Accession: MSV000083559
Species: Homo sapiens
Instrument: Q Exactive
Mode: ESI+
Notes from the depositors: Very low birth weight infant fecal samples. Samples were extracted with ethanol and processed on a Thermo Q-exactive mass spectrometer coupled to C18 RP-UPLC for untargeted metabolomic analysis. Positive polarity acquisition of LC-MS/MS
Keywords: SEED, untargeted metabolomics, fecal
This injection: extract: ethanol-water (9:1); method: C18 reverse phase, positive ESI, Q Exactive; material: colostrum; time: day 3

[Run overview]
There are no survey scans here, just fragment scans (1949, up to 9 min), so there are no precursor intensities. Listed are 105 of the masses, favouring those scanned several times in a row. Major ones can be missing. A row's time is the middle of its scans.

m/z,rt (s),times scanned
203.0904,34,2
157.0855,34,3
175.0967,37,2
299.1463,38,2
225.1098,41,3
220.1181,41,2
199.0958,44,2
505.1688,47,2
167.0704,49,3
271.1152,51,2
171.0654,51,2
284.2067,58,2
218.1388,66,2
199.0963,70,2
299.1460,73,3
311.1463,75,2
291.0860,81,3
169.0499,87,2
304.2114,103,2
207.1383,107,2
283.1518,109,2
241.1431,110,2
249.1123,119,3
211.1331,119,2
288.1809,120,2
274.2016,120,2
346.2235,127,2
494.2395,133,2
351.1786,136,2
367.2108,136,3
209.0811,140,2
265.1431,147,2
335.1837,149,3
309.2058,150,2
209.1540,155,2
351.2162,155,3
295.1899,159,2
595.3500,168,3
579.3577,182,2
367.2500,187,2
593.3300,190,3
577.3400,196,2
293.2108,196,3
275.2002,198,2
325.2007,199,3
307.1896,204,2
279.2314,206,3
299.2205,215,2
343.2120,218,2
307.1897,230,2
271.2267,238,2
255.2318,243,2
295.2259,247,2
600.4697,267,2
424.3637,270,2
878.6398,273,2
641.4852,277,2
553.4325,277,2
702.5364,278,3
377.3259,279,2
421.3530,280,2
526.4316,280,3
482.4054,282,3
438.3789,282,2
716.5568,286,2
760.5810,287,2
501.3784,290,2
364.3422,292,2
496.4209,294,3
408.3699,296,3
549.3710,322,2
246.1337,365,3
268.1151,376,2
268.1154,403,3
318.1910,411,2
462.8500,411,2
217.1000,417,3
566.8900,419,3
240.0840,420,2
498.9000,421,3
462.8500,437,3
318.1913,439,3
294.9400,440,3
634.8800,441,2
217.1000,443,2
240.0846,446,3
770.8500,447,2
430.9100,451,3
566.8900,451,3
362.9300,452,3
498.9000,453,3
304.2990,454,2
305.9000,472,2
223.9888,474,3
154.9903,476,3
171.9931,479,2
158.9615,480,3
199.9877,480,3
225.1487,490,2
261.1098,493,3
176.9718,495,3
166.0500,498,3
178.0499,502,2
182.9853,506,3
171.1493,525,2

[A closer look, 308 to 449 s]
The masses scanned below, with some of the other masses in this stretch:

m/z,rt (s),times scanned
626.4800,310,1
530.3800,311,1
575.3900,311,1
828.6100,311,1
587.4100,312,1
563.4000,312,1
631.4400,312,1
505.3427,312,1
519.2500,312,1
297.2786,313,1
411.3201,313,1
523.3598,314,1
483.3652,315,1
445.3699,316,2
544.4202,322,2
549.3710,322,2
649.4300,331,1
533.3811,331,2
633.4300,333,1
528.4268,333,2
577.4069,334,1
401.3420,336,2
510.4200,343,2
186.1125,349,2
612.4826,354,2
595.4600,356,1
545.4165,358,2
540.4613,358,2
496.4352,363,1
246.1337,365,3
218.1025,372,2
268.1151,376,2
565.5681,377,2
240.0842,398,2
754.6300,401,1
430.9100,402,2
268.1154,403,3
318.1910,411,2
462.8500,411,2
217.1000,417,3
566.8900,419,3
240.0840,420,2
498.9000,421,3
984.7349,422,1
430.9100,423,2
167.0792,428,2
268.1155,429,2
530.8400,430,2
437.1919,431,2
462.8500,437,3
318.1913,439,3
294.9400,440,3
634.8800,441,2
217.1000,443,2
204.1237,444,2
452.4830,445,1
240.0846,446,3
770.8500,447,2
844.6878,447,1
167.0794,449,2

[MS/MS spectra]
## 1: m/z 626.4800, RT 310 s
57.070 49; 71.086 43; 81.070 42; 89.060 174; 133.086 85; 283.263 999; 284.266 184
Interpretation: Likely CCCCCCCCCCCCCCCC(=O)OCCOCCOCCOCCOCCOCCOCCOCCO or a close isomer (C32H64O10, [M+NH4]+).
Peak formulas, by exact mass:
m/z 57.070 C4H9+
m/z 71.086 C5H11+
m/z 81.070 C6H9+
m/z 89.060 C4H9O2+
m/z 283.263 C18H35O2+

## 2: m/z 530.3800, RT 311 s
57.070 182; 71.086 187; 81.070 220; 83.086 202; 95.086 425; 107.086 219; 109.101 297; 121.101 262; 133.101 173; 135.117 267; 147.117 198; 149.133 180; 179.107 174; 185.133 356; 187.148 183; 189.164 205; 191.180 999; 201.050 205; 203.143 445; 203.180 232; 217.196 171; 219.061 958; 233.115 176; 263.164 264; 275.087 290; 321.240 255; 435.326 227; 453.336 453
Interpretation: C32H52NO5+; most likely C32H48O5 as [M+NH4]+. No structure assigned. This scan alone may not settle the call.
Peak formulas, by exact mass:
m/z 57.070 C4H9+
m/z 71.086 C5H11+
m/z 81.070 C6H9+
m/z 83.086 C6H11+
m/z 95.086 C7H11+
m/z 107.086 C8H11+
m/z 109.101 C8H13+
m/z 135.117 C10H15+
m/z 147.117 C11H15+
m/z 149.133 C11H17+
m/z 179.107 C11H15O2+
m/z 185.133 C14H17+
m/z 187.148 C14H19+
m/z 189.164 C14H21+
m/z 191.180 C14H23+
m/z 203.143 C14H19O+
m/z 203.180 C15H23+
m/z 217.196 C16H25+
m/z 263.164 C16H23O3+
m/z 435.326 C30H43O2+
m/z 453.336 C30H45O3+ (C2H7NO2 lost)

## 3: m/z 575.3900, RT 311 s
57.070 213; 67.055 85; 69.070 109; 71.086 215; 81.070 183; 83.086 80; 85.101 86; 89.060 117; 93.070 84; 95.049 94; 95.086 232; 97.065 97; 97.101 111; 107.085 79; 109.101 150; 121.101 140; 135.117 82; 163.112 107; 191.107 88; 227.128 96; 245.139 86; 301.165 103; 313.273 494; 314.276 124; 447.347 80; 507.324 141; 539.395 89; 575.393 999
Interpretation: Low-mass fragments fit 135.117 C10H15+, 109.101 C8H13+, 107.085 C8H11+, 97.101 C7H13+, 95.086 C7H11+, 93.070 C7H9+, 89.060 C4H9O2+, 85.101 C6H13+, 83.086 C6H11+, 81.070 C6H9+, 71.086 C5H11+, 69.070 C5H9+, 67.055 C5H7+, 57.070 C4H9+. Often a marker: 89.060 (polyethylene glycol unit); isomers are possible. Ranked ion formulas (unconfirmed): C32H56NaO7+, score 0.10. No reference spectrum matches.

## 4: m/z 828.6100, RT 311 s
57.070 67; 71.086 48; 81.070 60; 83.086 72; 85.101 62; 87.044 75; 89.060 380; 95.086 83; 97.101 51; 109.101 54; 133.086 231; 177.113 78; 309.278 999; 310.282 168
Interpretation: [M+NH4]+ of C42H82O14; a weak lead is CCCCCCCCC=CCCCCCCCC(=O)OCCOCCOCCOCCOCCOCCOCCOCCOCCOCCOCCOCCO or something close to it.
Peak formulas, by exact mass:
m/z 57.070 C4H9+
m/z 71.086 C5H11+
m/z 81.070 C6H9+
m/z 83.086 C6H11+
m/z 85.101 C6H13+
m/z 87.044 C4H7O2+
m/z 89.060 C4H9O2+
m/z 95.086 C7H11+
m/z 97.101 C7H13+
m/z 109.101 C8H13+
m/z 177.113 C8H17O4+
m/z 309.278 C20H37O2+

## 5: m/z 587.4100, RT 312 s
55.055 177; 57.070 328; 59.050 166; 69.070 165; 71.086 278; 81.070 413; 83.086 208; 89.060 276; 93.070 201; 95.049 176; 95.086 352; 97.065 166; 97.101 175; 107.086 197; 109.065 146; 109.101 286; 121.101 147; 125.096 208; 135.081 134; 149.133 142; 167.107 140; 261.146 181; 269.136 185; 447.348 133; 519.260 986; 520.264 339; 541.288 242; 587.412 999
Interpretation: The ion is C30H60NaO9+. This ion alone may not settle the call.
Peak formulas, by exact mass:
m/z 55.055 C4H7+
m/z 57.070 C4H9+
m/z 59.050 C3H7O+
m/z 69.070 C5H9+
m/z 71.086 C5H11+
m/z 81.070 C6H9+
m/z 83.086 C6H11+
m/z 89.060 C4H9O2+
m/z 93.070 C7H9+
m/z 95.049 C6H7O+
m/z 95.086 C7H11+
m/z 97.065 C6H9O+
m/z 97.101 C7H13+
m/z 107.086 C8H11+
m/z 109.065 C7H9O+
m/z 109.101 C8H13+
m/z 149.133 C11H17+
m/z 167.107 C10H15O2+
m/z 269.136 C12H22NaO5+
m/z 447.348 C28H47O4+
m/z 587.412 precursor

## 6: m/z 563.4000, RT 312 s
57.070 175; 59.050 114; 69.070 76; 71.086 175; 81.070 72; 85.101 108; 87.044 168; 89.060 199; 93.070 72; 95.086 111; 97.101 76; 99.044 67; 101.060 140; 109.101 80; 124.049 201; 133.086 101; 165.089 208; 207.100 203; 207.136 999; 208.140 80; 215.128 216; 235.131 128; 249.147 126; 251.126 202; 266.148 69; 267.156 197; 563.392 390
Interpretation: Low-mass fragments fit 109.101 C8H13+, 97.101 C7H13+, 95.086 C7H11+, 93.070 C7H9+, 89.060 C4H9O2+, 87.044 C4H7O2+, 85.101 C6H13+, 81.070 C6H9+, 71.086 C5H11+, 69.070 C5H9+, 59.050 C3H7O+, 57.070 C4H9+. Often a marker: 89.060 (polyethylene glycol unit); isomers are possible. No confident formula. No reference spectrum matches.

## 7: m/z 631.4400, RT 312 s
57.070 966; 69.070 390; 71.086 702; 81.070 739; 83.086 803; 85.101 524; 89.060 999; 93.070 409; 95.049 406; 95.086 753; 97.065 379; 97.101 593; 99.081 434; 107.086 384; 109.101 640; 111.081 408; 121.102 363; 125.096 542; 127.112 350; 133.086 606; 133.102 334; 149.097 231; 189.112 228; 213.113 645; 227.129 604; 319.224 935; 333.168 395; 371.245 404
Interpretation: Appears at about the same time as scan 1, and together they fit one molecule, C32H64O10, as [M+NH4]+ there and [M+Na]+ here. That would make the ion C32H64NaO10+.
Peak formulas, by exact mass:
m/z 57.070 C4H9+
m/z 69.070 C5H9+
m/z 71.086 C5H11+
m/z 81.070 C6H9+
m/z 83.086 C6H11+
m/z 85.101 C6H13+
m/z 89.060 C4H9O2+
m/z 93.070 C7H9+
m/z 95.049 C6H7O+
m/z 95.086 C7H11+
m/z 97.065 C6H9O+
m/z 97.101 C7H13+
m/z 99.081 C6H11O+
m/z 107.086 C8H11+
m/z 109.101 C8H13+
m/z 111.081 C7H11O+
m/z 127.112 C8H15O+
m/z 189.112 C9H17O4+
m/z 213.113 C11H17O4+
m/z 227.129 C12H19O4+

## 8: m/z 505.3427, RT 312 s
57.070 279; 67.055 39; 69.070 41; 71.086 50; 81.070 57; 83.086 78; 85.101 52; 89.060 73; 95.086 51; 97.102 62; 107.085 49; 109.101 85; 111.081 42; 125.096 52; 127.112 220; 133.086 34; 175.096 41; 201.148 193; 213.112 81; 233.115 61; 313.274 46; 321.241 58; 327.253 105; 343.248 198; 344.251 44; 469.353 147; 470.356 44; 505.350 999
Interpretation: Low-mass fragments fit 109.101 C8H13+, 107.085 C8H11+, 97.102 C7H13+, 95.086 C7H11+, 89.060 C4H9O2+, 85.101 C6H13+, 83.086 C6H11+, 81.070 C6H9+, 71.086 C5H11+, 69.070 C5H9+, 67.055 C5H7+, 57.070 C4H9+. Often a marker: 89.060 (polyethylene glycol unit); isomers are possible. No confident formula. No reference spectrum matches.

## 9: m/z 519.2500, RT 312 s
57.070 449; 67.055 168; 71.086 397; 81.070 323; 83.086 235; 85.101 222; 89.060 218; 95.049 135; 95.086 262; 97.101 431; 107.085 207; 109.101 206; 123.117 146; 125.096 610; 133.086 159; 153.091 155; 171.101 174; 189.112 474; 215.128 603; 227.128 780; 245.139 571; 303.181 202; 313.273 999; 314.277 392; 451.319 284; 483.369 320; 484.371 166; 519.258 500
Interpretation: Low-mass fragments fit 123.117 C9H15+, 109.101 C8H13+, 107.085 C8H11+, 97.101 C7H13+, 95.086 C7H11+, 89.060 C4H9O2+, 85.101 C6H13+, 83.086 C6H11+, 81.070 C6H9+, 71.086 C5H11+, 67.055 C5H7+, 57.070 C4H9+. Often a marker: 89.060 (polyethylene glycol unit); isomers are possible. No confident formula. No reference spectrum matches.

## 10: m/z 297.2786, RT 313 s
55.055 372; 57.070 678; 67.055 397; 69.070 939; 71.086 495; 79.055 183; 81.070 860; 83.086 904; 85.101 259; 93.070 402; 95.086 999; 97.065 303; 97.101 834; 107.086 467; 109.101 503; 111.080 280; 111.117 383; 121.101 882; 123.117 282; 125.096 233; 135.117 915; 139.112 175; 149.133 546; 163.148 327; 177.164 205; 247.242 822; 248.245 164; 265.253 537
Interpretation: Tentatively the lipid FA 18:1 methyl ester (C19H36O2, [M+H]+).
Peak formulas, by exact mass:
m/z 55.055 C4H7+
m/z 57.070 C4H9+
m/z 67.055 C5H7+
m/z 69.070 C5H9+
m/z 71.086 C5H11+
m/z 79.055 C6H7+
m/z 81.070 C6H9+
m/z 83.086 C6H11+
m/z 85.101 C6H13+
m/z 93.070 C7H9+
m/z 95.086 C7H11+
m/z 97.065 C6H9O+
m/z 97.101 C7H13+
m/z 107.086 C8H11+
m/z 109.101 C8H13+
m/z 111.080 C7H11O+
m/z 111.117 C8H15+
m/z 123.117 C9H15+
m/z 135.117 C10H15+
m/z 139.112 C9H15O+
m/z 149.133 C11H17+
m/z 163.148 C12H19+
m/z 247.242 C18H31+
m/z 265.253 C18H33O+ (CH4O lost)

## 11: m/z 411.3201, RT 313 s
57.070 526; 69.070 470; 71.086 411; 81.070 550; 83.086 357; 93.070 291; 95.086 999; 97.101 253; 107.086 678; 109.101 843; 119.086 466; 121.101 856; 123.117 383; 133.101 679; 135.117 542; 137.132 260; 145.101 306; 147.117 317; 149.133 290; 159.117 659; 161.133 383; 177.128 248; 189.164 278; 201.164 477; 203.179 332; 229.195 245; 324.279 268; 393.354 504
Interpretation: Low-mass fragments fit 161.133 C12H17+, 159.117 C12H15+, 149.133 C11H17+, 147.117 C11H15+, 145.101 C11H13+, 137.132 C10H17+, 135.117 C10H15+, 123.117 C9H15+, 119.086 C9H11+, 109.101 C8H13+, 107.086 C8H11+, 97.101 C7H13+, 95.086 C7H11+, 93.070 C7H9+, 83.086 C6H11+, 81.070 C6H9+, 71.086 C5H11+, 69.070 C5H9+, 57.070 C4H9+. Ranked ion formulas (unconfirmed): C23H43N2O4+, score 0.23. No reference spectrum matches.

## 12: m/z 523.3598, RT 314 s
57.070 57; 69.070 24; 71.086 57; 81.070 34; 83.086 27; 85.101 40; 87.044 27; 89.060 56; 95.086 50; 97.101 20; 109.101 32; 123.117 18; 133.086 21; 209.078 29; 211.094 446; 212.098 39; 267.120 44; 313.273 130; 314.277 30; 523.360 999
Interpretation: Best ion formula, uncertain: C28H52NaO7+.
Peak formulas, by exact mass:
m/z 57.070 C4H9+
m/z 69.070 C5H9+
m/z 71.086 C5H11+
m/z 81.070 C6H9+
m/z 83.086 C6H11+
m/z 85.101 C6H13+
m/z 87.044 C4H7O2+
m/z 95.086 C7H11+
m/z 97.101 C7H13+
m/z 109.101 C8H13+
m/z 123.117 C9H15+
m/z 209.078 C9H14NaO4+
m/z 211.094 C9H16NaO4+
m/z 267.120 C12H20NaO5+
m/z 313.273 C19H37O3+
m/z 523.360 precursor

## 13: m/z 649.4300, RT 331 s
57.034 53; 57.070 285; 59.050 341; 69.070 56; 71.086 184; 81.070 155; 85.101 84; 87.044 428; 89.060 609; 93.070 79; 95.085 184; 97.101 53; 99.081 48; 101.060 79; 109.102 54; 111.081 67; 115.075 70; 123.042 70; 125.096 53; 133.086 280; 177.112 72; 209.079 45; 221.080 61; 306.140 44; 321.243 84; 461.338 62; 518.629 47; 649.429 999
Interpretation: Low-mass fragments fit 111.081 C7H11O+, 109.102 C8H13+, 97.101 C7H13+, 95.085 C7H11+, 93.070 C7H9+, 89.060 C4H9O2+, 87.044 C4H7O2+, 85.101 C6H13+, 81.070 C6H9+, 71.086 C5H11+, 69.070 C5H9+, 59.050 C3H7O+, 57.070 C4H9+, 57.034 C3H5O+. Often a marker: 89.060 (polyethylene glycol unit); isomers are possible. Ranked ion formulas (unconfirmed): C37H61O9+, score 0.36. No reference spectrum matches.

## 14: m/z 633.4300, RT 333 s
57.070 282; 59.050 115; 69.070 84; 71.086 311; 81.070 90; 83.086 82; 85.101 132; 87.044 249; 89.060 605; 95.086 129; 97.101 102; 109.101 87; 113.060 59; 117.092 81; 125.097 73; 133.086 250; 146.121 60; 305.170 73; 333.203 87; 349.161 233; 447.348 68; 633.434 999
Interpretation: Low-mass fragments fit 117.092 C6H13O2+, 109.101 C8H13+, 97.101 C7H13+, 95.086 C7H11+, 89.060 C4H9O2+, 87.044 C4H7O2+, 85.101 C6H13+, 83.086 C6H11+, 81.070 C6H9+, 71.086 C5H11+, 69.070 C5H9+, 59.050 C3H7O+, 57.070 C4H9+. Often a marker: 89.060 (polyethylene glycol unit); isomers are possible. No confident formula. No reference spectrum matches.

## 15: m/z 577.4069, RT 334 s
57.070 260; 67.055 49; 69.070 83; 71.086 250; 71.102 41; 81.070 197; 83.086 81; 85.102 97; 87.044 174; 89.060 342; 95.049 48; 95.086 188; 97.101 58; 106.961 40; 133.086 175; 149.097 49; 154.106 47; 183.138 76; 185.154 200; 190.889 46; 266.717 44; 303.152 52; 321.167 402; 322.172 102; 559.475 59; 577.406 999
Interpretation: Best ion formula, uncertain: C32H58NaO7+.
Peak formulas, by exact mass:
m/z 57.070 C4H9+
m/z 67.055 C5H7+
m/z 69.070 C5H9+
m/z 71.086 C5H11+
m/z 81.070 C6H9+
m/z 83.086 C6H11+
m/z 85.102 C6H13+
m/z 87.044 C4H7O2+
m/z 95.049 C6H7O+
m/z 95.086 C7H11+
m/z 97.101 C7H13+
m/z 183.138 C11H19O2+
m/z 185.154 C11H21O2+
m/z 321.167 C16H26NaO5+
m/z 577.406 precursor

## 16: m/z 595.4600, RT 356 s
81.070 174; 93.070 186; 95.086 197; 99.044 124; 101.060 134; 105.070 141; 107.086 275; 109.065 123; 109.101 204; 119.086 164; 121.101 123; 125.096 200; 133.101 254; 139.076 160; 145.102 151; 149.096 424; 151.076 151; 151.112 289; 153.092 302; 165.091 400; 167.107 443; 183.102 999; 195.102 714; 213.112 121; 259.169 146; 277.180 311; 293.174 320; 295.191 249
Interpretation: Low-mass fragments fit 145.102 C11H13+, 119.086 C9H11+, 109.101 C8H13+, 107.086 C8H11+, 105.070 C8H9+, 95.086 C7H11+, 93.070 C7H9+, 81.070 C6H9+. Ranked ion formulas (unconfirmed): C35H63O7+, score 0.22. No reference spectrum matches.

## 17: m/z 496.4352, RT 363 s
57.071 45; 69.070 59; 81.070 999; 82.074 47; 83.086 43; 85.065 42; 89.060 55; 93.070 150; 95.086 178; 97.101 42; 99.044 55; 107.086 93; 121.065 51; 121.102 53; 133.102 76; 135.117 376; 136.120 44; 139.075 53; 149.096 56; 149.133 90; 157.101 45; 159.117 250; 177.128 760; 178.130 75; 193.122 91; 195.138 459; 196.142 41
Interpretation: Best ion formula, uncertain: C30H58NO4+.
Peak formulas, by exact mass:
m/z 57.071 C4H9+
m/z 69.070 C5H9+
m/z 81.070 C6H9+
m/z 83.086 C6H11+
m/z 85.065 C5H9O+
m/z 93.070 C7H9+
m/z 95.086 C7H11+
m/z 97.101 C7H13+
m/z 99.044 C5H7O2+
m/z 107.086 C8H11+
m/z 121.065 C8H9O+
m/z 135.117 C10H15+
m/z 139.075 C8H11O2+
m/z 149.133 C11H17+
m/z 157.101 C12H13+
m/z 159.117 C12H15+
m/z 177.128 C12H17O+
m/z 193.122 C12H17O2+
m/z 195.138 C12H19O2+

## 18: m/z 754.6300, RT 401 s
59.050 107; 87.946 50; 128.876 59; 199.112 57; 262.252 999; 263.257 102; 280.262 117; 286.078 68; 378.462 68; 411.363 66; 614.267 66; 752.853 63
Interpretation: Low-mass fragments fit 59.050 C3H7O+. Ranked ion formulas (unconfirmed): C43H84N3O7+, score 0.09. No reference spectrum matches.

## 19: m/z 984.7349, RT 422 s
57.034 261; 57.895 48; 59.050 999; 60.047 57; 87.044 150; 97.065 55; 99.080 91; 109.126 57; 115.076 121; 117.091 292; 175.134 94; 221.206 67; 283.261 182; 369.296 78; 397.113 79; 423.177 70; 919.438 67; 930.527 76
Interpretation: Low-mass fragments fit 87.044 C4H7O2+, 59.050 C3H7O+, 57.034 C3H5O+. No confident formula. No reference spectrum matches.

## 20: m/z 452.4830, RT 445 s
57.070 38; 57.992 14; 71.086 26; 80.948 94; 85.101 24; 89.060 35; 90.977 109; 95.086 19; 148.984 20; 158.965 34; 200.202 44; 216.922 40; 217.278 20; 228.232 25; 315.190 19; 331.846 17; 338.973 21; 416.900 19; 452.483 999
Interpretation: Best ion formula, uncertain: C30H62NO+.

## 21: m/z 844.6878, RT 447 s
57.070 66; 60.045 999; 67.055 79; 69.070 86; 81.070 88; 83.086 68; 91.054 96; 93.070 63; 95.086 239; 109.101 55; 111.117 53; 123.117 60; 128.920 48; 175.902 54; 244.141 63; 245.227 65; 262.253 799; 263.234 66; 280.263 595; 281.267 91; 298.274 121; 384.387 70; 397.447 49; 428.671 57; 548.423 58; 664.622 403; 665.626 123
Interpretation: Tentatively the lipid HexCer 42:1;O4 (C48H93NO10, [M+H]+).
Peak formulas, by exact mass:
m/z 57.070 C4H9+
m/z 60.045 C2H6NO+
m/z 67.055 C5H7+
m/z 69.070 C5H9+
m/z 81.070 C6H9+
m/z 83.086 C6H11+
m/z 91.054 C7H7+
m/z 93.070 C7H9+
m/z 95.086 C7H11+
m/z 109.101 C8H13+
m/z 111.117 C8H15+
m/z 123.117 C9H15+
m/z 245.227 C18H29+
m/z 262.253 C18H32N+
m/z 280.263 C18H34NO+
m/z 298.274 C18H36NO2+
m/z 664.622 C42H82NO4+

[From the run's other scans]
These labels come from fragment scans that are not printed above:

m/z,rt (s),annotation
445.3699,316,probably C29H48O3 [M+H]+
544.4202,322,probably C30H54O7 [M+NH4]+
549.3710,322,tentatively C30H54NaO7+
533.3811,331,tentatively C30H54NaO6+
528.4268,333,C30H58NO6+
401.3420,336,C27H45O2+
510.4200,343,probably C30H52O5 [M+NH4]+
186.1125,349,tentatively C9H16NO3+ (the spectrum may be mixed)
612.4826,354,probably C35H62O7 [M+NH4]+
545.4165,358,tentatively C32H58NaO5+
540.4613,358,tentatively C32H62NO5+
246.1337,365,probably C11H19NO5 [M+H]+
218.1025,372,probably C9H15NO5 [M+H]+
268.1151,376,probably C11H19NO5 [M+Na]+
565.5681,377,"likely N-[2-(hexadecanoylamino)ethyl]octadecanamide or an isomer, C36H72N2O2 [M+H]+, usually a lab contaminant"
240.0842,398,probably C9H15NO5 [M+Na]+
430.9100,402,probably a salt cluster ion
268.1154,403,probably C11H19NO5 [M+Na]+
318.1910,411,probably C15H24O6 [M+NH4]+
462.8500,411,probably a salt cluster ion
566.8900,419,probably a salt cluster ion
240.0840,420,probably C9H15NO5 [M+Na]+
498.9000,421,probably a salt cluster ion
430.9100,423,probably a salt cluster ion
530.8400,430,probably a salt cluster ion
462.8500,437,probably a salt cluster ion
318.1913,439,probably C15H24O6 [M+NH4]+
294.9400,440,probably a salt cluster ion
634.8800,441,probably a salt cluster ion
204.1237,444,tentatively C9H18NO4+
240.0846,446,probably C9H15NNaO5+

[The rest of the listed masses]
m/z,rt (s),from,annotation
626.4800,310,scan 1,"likely CCCCCCCCCCCCCCCC(=O)OCCOCCOCCOCCOCCOCCOCCOCCO or an isomer, C32H64O10 [M+NH4]+, usually a lab contaminant"
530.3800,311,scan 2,probably C32H48O5 [M+NH4]+
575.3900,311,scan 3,no label
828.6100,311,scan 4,"tentatively CCCCCCCCC=CCCCCCCCC(=O)OCCOCCOCCOCCOCCOCCOCCOCCOCCOCCOCCOCCO or an isomer, C42H82O14 [M+NH4]+, usually a lab contaminant"
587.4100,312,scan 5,probably C30H60NaO9+
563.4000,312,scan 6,no label
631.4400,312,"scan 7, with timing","probably [M+Na]+ of the molecule that gives 626.4800 (C32H64O10), usually a lab contaminant"
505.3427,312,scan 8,no label
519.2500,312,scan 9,no label
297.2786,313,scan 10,"tentatively FA 18:1 methyl ester, C19H36O2 [M+H]+"
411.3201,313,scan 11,no label
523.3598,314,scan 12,tentatively C28H52NaO7+
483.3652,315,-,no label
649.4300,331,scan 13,no label
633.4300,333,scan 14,no label
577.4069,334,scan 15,tentatively C32H58NaO7+
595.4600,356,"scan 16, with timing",probably [M+H]+ of the molecule that gives 612.4826 (C35H62O7)
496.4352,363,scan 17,tentatively C30H58NO4+
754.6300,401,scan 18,no label
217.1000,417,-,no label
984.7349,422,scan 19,no label
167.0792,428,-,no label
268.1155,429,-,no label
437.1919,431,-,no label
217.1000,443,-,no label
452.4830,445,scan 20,tentatively C30H62NO+
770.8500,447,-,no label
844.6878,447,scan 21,"tentatively HexCer 42:1;O4, C48H93NO10 [M+H]+"
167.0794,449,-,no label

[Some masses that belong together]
- At 310 s, 2 masses probably come from one molecule, likely CCCCCCCCCCCCCCCC(=O)OCCOCCOCCOCCOCCOCCOCCOCCO or an isomer (C32H64O10), usually a lab contaminant: 626.4800 [M+NH4]+ and 631.4400 [M+Na]+.
- At 354 s, 2 masses probably come from one molecule, C35H62O7: 612.4826 [M+NH4]+ and 595.4600 [M+H]+.